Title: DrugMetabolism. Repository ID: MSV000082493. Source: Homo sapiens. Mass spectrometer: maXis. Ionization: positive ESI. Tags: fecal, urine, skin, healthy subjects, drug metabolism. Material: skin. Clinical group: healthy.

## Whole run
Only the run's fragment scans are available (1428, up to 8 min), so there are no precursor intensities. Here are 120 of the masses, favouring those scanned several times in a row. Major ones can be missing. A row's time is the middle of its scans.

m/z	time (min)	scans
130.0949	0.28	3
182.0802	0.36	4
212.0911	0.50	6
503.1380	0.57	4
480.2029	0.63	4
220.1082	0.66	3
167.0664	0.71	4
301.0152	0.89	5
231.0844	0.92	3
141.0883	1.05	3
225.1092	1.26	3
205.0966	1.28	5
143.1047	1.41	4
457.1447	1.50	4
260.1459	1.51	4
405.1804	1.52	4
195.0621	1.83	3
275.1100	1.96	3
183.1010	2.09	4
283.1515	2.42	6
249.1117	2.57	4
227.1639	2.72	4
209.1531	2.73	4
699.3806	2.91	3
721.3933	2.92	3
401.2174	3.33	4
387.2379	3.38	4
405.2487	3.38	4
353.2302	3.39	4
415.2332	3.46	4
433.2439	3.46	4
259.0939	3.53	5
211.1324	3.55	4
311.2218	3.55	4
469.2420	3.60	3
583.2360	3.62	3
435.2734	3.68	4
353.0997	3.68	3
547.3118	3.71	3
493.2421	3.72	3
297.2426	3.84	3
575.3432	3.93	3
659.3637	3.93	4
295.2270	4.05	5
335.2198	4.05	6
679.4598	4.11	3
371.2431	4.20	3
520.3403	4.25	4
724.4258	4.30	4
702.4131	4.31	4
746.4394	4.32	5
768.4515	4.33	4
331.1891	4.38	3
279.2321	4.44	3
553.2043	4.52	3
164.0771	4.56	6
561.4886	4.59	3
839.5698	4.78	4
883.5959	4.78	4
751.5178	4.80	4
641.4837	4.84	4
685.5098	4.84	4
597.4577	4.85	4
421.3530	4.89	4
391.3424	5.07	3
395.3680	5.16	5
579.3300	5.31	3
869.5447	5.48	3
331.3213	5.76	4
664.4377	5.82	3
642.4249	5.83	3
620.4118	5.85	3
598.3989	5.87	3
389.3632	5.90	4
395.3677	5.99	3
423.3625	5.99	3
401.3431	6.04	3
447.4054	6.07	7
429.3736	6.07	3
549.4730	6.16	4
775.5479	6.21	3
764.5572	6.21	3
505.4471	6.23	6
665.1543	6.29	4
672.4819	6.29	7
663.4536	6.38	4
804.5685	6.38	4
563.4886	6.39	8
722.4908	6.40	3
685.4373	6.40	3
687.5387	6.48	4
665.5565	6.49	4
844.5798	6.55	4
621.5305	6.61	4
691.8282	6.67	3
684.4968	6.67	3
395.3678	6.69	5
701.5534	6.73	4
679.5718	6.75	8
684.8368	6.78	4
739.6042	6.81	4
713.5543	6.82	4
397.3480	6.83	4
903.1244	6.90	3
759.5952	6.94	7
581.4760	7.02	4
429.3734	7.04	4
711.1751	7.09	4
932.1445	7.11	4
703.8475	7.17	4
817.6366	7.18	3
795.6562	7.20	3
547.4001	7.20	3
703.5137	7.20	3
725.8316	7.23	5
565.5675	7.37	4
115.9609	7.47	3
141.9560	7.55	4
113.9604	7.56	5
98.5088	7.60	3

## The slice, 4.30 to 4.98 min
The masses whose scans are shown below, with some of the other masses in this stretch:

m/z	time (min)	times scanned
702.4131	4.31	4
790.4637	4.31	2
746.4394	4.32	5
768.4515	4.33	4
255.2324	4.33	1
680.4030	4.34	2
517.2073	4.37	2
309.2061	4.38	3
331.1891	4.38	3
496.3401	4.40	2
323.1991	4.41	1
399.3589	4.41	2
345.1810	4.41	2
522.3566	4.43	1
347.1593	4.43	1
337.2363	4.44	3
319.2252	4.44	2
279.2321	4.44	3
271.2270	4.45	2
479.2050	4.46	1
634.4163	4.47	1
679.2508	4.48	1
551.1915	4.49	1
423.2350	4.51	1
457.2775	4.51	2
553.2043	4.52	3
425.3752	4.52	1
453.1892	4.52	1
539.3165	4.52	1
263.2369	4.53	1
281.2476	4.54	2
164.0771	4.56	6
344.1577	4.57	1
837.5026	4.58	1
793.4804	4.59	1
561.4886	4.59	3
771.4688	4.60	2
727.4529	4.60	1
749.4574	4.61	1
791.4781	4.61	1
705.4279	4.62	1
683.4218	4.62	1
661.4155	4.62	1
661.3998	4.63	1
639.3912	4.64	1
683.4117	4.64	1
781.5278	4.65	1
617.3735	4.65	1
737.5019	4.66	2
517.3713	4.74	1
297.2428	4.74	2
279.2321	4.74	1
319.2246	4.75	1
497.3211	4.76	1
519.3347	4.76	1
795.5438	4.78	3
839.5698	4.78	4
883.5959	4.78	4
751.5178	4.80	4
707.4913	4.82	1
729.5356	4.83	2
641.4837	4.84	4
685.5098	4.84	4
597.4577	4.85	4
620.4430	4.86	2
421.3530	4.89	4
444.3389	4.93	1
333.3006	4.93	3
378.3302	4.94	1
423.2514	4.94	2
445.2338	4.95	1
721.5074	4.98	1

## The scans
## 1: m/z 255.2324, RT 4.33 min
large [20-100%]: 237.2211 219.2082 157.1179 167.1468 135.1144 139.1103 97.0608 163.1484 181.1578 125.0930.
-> Tentatively the lipid FA 16:1 (C16H30O2, [M+H]+). Some main peaks are unassigned, so the spectrum may be mixed.

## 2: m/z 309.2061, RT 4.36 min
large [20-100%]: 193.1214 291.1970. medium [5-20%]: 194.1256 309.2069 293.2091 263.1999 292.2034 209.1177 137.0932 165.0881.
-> Tentatively the lipid FA 18:4;O2 (C18H28O4, [M+H]+).
Peaks:
  193.1214 C12H17O2+ (C6H12O2 lost)
  209.1177 C12H17O3+ (C6H12O lost)
  263.1999 C17H27O2+ (CH2O2 lost)
  291.1970 C18H27O3+ (H2O lost)
  309.2069 C18H29O4+ (precursor)

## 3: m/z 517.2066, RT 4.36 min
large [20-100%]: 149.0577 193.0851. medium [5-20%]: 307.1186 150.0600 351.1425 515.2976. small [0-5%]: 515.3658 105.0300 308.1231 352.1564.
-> Ion formula probably C27H33O10+. Class: Benzene and substituted derivatives.
Peaks:
  149.0577 C9H9O2+
  193.0851 C11H13O3+
  307.1186 C16H19O6+
  351.1425 C18H23O7+ (C9H10O3 lost)
Possible structures for C27H32O10 [M+H]+ (probability):
  O=C(CCCC(=O)OCCOCCOC(=O)c1ccccc1)OCCOCCOC(=O)c1ccccc1 (in silico): 15%
  CC(C)(C(=O)OCCOCCOC(=O)c1ccccc1)C(=O)OCCOCCOC(=O)c1ccccc1 (in silico): 3%
  something else: 82%

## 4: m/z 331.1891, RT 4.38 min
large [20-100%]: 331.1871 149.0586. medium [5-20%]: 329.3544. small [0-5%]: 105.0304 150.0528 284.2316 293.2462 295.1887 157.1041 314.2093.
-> Appears at about the same time as scan 2, and the two masses fit one molecule, C18H28O4, as [M+H]+ there and [M+Na]+ here. So this ion is probably C18H28NaO4+.

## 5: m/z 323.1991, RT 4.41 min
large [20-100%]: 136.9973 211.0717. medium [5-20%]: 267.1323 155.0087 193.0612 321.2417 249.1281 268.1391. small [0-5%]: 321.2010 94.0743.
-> Likely formula C15H31O5P ([M+H]+, ion C15H32O5P+). A better scan would help confirm this.
Peaks:
  155.0087 C3H8O5P+ (C12H24 lost)
  193.0612 C7H14O4P+ (C8H18O lost)
  211.0717 C7H16O5P+ (C8H16 lost)
  267.1323 C11H24O5P+ (C4H8 lost)

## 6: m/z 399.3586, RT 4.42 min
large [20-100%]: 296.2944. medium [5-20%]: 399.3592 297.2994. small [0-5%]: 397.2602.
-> Likely pendecamaine, CCCCCCCCCCCCCCCC(=O)NCCC[N+](C)(C)CC(=O)[O-] or a close isomer (C23H46N2O3, [M+H]+).
Peaks:
  296.2944 C19H38NO+ (C4H9NO2 lost)
  399.3592 C23H47N2O3+ (precursor)

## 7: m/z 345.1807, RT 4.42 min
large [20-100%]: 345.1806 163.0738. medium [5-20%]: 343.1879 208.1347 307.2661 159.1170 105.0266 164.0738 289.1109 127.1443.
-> Appears at about the same time as scan 5, and the two masses fit one molecule, C15H31O5P, as [M+H]+ there and [M+Na]+ here. Going by this scan only: Ion formula probably C19H25N2O4+.
Peaks:
  159.1170 C12H15+ (C7H10N2O4 lost)
  163.0738 C10H11O2+ (C9H14N2O2 lost)
  345.1806 C19H25N2O4+ (precursor)

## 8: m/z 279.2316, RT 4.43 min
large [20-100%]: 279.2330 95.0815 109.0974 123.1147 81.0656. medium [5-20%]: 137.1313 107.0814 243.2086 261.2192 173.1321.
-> Composition C18H31O2+; not identified further.

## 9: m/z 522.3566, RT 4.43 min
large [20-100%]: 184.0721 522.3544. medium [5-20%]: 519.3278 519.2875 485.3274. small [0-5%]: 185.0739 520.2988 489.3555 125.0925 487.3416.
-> Ion formula probably C26H53NO7P+. Class: Glycerophospholipids.
Peaks:
  184.0721 C5H15NO4P+
  522.3544 C26H53NO7P+ (precursor)

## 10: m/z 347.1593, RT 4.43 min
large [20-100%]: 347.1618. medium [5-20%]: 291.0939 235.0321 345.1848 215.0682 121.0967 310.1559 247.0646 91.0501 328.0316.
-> Elutes with scan 2, and the two masses fit one molecule, C18H28O4, as [M+H]+ there and [M+K]+ here. Without that clue: Ion formula probably C14H29NaO6P+. A better scan would help confirm this.

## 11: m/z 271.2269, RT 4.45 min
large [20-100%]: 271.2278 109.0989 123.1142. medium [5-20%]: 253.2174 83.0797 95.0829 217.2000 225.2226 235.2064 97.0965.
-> Ion formula probably C16H31O3+.

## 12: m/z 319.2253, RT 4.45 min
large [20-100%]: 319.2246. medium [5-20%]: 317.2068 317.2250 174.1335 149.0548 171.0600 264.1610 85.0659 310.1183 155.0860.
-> Ion formula probably C20H31O3+. A better scan would help confirm this.

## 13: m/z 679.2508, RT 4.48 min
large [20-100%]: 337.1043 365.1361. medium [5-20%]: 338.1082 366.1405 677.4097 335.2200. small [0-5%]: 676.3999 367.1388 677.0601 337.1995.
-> Formula candidates: C40H39O10+ 0.19.

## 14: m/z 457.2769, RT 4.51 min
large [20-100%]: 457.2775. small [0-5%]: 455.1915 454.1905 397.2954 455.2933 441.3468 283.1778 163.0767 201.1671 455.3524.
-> Ion formula probably C22H42NaO8+. This ion alone may not settle the call.

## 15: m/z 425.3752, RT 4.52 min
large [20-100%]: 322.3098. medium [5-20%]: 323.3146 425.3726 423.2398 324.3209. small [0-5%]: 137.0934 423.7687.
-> [M+H]+ of C25H48N2O3; a weak lead is CCCCCCCCC=CCCCCCCCC(=O)NCCC[N+](C)(C)CC(=O)[O-] or something close to it.
Peaks:
  322.3098 C21H40NO+ (C4H9NO2 lost)
  425.3726 C25H49N2O3+ (precursor)

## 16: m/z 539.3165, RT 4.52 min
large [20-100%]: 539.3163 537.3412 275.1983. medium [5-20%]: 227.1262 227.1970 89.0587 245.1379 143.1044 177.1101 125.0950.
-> By mass alone: 89.0587 C4H9O2+. Commonly read as 89.0587 (polyethylene glycol unit), though other structures fit.

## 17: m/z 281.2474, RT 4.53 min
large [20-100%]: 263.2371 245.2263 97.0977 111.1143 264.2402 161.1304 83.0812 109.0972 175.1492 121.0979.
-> Composition C18H33O2+; not identified further. A better scan would help confirm this. Some main peaks are unassigned, so the spectrum may be mixed.

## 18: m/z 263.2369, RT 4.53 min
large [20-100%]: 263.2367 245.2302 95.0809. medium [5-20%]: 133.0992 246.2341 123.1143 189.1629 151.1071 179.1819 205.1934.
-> Composition C18H31O+; not identified further.

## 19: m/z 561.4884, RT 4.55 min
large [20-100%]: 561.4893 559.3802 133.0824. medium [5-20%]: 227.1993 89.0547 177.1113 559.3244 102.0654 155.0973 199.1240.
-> Ion formula probably C36H65O4+. A better scan would help confirm this.

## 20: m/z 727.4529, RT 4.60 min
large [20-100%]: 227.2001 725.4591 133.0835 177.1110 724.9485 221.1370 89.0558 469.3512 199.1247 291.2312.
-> Ion formula probably C37H68NaO12+. The call may need more than this one scan.

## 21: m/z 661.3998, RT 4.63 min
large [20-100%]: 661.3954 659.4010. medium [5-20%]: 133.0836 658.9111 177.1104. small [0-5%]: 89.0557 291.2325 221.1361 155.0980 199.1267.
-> Ion formula probably C30H61O15+.

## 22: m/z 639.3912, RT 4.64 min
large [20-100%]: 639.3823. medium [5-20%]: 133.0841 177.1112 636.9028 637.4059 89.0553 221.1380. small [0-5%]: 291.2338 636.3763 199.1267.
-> No confident match or formula.

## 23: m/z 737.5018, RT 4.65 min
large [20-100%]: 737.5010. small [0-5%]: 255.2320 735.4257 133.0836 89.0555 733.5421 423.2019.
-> Ion formula probably C36H74NaO13+. A better scan would help confirm this.

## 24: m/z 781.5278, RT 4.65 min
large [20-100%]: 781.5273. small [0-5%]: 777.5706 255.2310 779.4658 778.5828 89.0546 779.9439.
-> Ion formula probably C38H78NaO14+. This ion alone may not settle the call.

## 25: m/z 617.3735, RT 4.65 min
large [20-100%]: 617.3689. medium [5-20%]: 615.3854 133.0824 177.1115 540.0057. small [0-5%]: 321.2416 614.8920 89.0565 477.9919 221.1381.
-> Ion formula probably C28H57O14+. A better scan would help confirm this.

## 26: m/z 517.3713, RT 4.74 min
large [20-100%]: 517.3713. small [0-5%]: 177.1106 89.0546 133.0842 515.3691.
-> [M+Na]+ of C26H54O8; a weak lead is Dodecylheptaglycol, CCCCCCCCCCCCOCCOCCOCCOCCOCCOCCOCCO or something close to it.
Peaks:
  133.0842 C6H13O3+
  177.1106 C8H17O4+

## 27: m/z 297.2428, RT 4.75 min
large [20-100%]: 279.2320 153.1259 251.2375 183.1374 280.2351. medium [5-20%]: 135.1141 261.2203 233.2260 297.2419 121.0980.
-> Likely formula C18H32O3 ([M+H]+, ion C18H33O3+).
Peaks:
  153.1259 C10H17O+ (C8H16O2 lost)
  183.1374 C11H19O2+ (C7H14O lost)
  233.2260 C17H29+ (CH2O2 + H2O lost)
  251.2375 C17H31O+ (CH2O2 lost)
  261.2203 C18H29O+ (2 H2O lost)
  279.2320 C18H31O2+ (H2O lost)
  297.2419 C18H33O3+ (precursor)

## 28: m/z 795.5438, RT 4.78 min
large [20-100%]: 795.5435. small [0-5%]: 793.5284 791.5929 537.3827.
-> Ion formula probably C39H80NaO14+. This ion alone may not settle the call.

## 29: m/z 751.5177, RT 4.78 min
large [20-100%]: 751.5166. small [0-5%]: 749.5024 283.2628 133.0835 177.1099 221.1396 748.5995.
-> Composition C37H76NaO13+; not identified further. This ion alone may not settle the call.

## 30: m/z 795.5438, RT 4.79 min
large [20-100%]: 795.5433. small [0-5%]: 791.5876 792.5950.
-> Ion formula probably C39H80NaO14+. This ion alone may not settle the call.

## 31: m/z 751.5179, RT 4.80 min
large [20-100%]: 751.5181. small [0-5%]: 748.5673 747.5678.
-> Composition C37H76NaO13+; not identified further. This ion alone may not settle the call.

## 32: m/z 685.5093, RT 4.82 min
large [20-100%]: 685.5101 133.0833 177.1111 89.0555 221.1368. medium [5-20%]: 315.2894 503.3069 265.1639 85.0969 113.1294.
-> Composition C35H73O12+; not identified further.

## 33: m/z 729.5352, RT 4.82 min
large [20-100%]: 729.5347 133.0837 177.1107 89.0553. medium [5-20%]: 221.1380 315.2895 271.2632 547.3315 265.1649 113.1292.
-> [M+H]+ of C37H76O13; a weak lead is CCCCCCCCCCCCCOCCOCCOCCOCCOCCOCCOCCOCCOCCOCCOCCOCCO or something close to it. Class: Organooxygen compounds.
Peaks:
  133.0837 C6H13O3+
  177.1107 C8H17O4+
  221.1380 C10H21O5+
  265.1649 C12H25O6+
  271.2632 C17H35O2+
  315.2895 C19H39O3+
  547.3315 C24H51O13+ (C13H26 lost)
  729.5347 C37H77O13+ (precursor)
Possible structures for C37H76O13 [M+H]+ (probability):
  CCCCCCCCCCCCCOCCOCCOCCOCCOCCOCCOCCOCCOCCOCCOCCOCCO: 36%
  CC(C)CCCCCCCCCCOCCOCCOCCOCCOCCOCCOCCOCCOCCOCCOCCOCCO: 6%
  CCCCCCC(CCCCC)COCCOCCOCCOCCOCCOCCOCCOCCOCCOCCOCCOCCO: 5%
  CCCCCCCC(CCCCC)OCCOCCOCCOCCOCCOCCOCCOCCOCCOCCOCCOCCO: 4%
  something else: 49%

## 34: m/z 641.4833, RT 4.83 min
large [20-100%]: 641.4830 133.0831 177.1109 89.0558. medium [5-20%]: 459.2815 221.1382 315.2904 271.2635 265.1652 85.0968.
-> Composition C33H69O11+; not identified further.

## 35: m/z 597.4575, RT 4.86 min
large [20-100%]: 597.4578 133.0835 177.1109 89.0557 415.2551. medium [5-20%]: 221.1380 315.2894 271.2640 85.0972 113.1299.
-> Likely formula C31H64O10 ([M+H]+, ion C31H65O10+).

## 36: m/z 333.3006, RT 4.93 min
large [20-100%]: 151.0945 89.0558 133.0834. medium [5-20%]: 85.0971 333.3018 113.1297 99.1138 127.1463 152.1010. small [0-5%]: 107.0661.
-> Ion formula probably C19H41O4+. A better scan would help confirm this. Some main peaks are unassigned, so the spectrum may be mixed.

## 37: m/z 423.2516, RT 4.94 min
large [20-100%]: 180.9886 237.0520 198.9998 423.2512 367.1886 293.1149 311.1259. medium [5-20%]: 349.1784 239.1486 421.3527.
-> Likely dibutyl 2-dibutoxyphosphorylbutanedioate, CCCCOC(=O)CC(C(=O)OCCCC)P(=O)(OCCCC)OCCCC (C20H39O7P, [M+H]+).
Peaks:
  180.9886 C4H6O6P+
  237.0520 C8H14O6P+ (C12H26O lost)
  293.1149 C12H22O6P+ (C8H18O lost)
  311.1259 C12H24O7P+ (C8H16 lost)
  349.1784 C16H30O6P+ (C4H10O lost)
  367.1886 C16H32O7P+ (C4H8 lost)
  423.2512 C20H40O7P+ (precursor)
Possible structures for C20H39O7P [M+H]+ (probability):
  dibutyl 2-dibutoxyphosphorylbutanedioate, CCCCOC(=O)CC(C(=O)OCCCC)P(=O)(OCCCC)OCCCC: 76%
  something else: 24%

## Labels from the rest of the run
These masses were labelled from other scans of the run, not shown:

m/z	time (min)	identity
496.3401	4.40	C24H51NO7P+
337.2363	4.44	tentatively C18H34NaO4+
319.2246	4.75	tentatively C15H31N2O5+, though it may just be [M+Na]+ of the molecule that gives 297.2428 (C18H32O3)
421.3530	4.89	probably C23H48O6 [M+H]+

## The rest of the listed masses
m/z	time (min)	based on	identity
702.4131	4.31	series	likely an ethoxylated polymer, in a series 44.026 Da apart in neutral mass
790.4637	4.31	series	likely an ethoxylated polymer, in a series 44.026 Da apart in neutral mass
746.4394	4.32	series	likely an ethoxylated polymer, in a series 44.026 Da apart in neutral mass
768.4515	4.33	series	likely an ethoxylated polymer, in a series 44.026 Da apart in neutral mass
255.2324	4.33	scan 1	tentatively FA 16:1, C16H30O2 [M+H]+ (the spectrum may be mixed)
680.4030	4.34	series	likely an ethoxylated polymer, in a series 44.026 Da apart in neutral mass
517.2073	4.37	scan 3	tentatively C27H33O10+
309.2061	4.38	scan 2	tentatively FA 18:4;O2, C18H28O4 [M+H]+
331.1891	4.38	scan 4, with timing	probably [M+Na]+ of the molecule that gives 309.2061 (tentatively FA 18:4;O2)
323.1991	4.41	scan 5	probably C15H31O5P [M+H]+
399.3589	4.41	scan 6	likely pendecamaine or an isomer, C23H46N2O3 [M+H]+, usually a lab contaminant
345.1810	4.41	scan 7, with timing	tentatively C19H25N2O4+, though it may just be [M+Na]+ of the molecule that gives 323.1991 (C15H31O5P)
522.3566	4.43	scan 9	tentatively C26H53NO7P+
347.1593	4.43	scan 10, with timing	tentatively C14H29NaO6P+, though it may just be [M+K]+ of the molecule that gives 309.2061 (tentatively FA 18:4;O2)
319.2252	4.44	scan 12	tentatively C20H31O3+
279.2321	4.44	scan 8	probably C18H31O2+
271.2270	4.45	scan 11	tentatively C16H31O3+
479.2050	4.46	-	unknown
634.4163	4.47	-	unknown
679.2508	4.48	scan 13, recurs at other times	unknown (perhaps background, or a peak's tail)
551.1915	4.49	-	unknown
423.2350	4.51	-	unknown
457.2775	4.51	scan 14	tentatively C22H42NaO8+
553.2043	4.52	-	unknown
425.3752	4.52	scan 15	tentatively CCCCCCCCC=CCCCCCCCC(=O)NCCC[N+](C)(C)CC(=O)[O-] or an isomer, C25H48N2O3 [M+H]+, usually a lab contaminant
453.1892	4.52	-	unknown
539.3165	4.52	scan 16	unknown
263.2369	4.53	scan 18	probably C18H31O+
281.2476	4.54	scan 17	probably C18H33O2+ (the spectrum may be mixed)
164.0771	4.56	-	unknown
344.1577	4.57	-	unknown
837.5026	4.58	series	likely an ethoxylated polymer, in a series 44.026 Da apart in neutral mass
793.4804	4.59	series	likely an ethoxylated polymer, in a series 44.026 Da apart in neutral mass
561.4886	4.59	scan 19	tentatively C36H65O4+
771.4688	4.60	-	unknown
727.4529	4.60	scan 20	tentatively C37H68NaO12+
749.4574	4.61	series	likely an ethoxylated polymer, in a series 44.026 Da apart in neutral mass
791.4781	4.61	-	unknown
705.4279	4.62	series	likely an ethoxylated polymer, in a series 44.026 Da apart in neutral mass
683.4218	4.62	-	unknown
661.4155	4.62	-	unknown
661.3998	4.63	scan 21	tentatively C30H61O15+, in a PEG-type series, so probably a contaminant
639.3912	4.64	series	likely an ethoxylated polymer, in a series 44.026 Da apart in neutral mass
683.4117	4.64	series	likely an ethoxylated polymer, in a series 44.026 Da apart in neutral mass
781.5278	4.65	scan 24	tentatively C38H78NaO14+
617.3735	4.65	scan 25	tentatively C28H57O14+, in a PEG-type series, so probably a contaminant
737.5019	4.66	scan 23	tentatively C36H74NaO13+
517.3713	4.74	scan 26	tentatively Dodecylheptaglycol or an isomer, C26H54O8 [M+Na]+, usually a lab contaminant
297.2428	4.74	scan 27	probably C18H32O3 [M+H]+
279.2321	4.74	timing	probably [M+H-H2O]+ of the molecule that gives 297.2428 (C18H32O3)
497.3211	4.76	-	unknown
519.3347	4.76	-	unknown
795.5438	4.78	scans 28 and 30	tentatively C39H80NaO14+
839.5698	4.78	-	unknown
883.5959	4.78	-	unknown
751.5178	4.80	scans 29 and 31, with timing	probably [M+Na]+ of the molecule that gives 729.5356 (C37H76O13), usually a lab contaminant
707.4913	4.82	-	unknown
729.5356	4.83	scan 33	tentatively CCCCCCCCCCCCCOCCOCCOCCOCCOCCOCCOCCOCCOCCOCCOCCOCCO or an isomer, C37H76O13 [M+H]+, usually a lab contaminant
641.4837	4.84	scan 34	probably C33H69O11+
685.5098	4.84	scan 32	probably C35H73O12+
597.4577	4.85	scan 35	probably C31H64O10 [M+H]+
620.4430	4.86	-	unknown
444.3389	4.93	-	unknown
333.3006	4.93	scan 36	tentatively C19H41O4+ (the spectrum may be mixed)
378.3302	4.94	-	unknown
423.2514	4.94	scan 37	likely dibutyl 2-dibutoxyphosphorylbutanedioate, C20H39O7P [M+H]+, usually a lab contaminant
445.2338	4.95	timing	probably [M+Na]+ of the molecule that gives 423.2514 (likely dibutyl 2-dibutoxyphosphorylbutanedioate), usually a lab contaminant
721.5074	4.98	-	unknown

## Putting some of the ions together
- At 4.38 min, 2 masses probably come from one molecule, tentatively FA 18:4;O2 (C18H28O4): 309.2061 [M+H]+ and 331.1891 [M+Na]+.
- At 4.74 min, 2 masses probably come from one molecule, C18H32O3: 297.2428 [M+H]+ and 279.2321 [M+H-H2O]+.
- At 4.83 min, 2 masses probably come from one molecule, tentatively CCCCCCCCCCCCCOCCOCCOCCOCCOCCOCCOCCOCCOCCOCCOCCOCCO or an isomer (C37H76O13), usually a lab contaminant: 729.5356 [M+H]+ and 751.5178 [M+Na]+.
- At 4.94 min, 2 masses probably come from one molecule, likely dibutyl 2-dibutoxyphosphorylbutanedioate (C20H39O7P), usually a lab contaminant: 423.2514 [M+H]+ and 445.2338 [M+Na]+.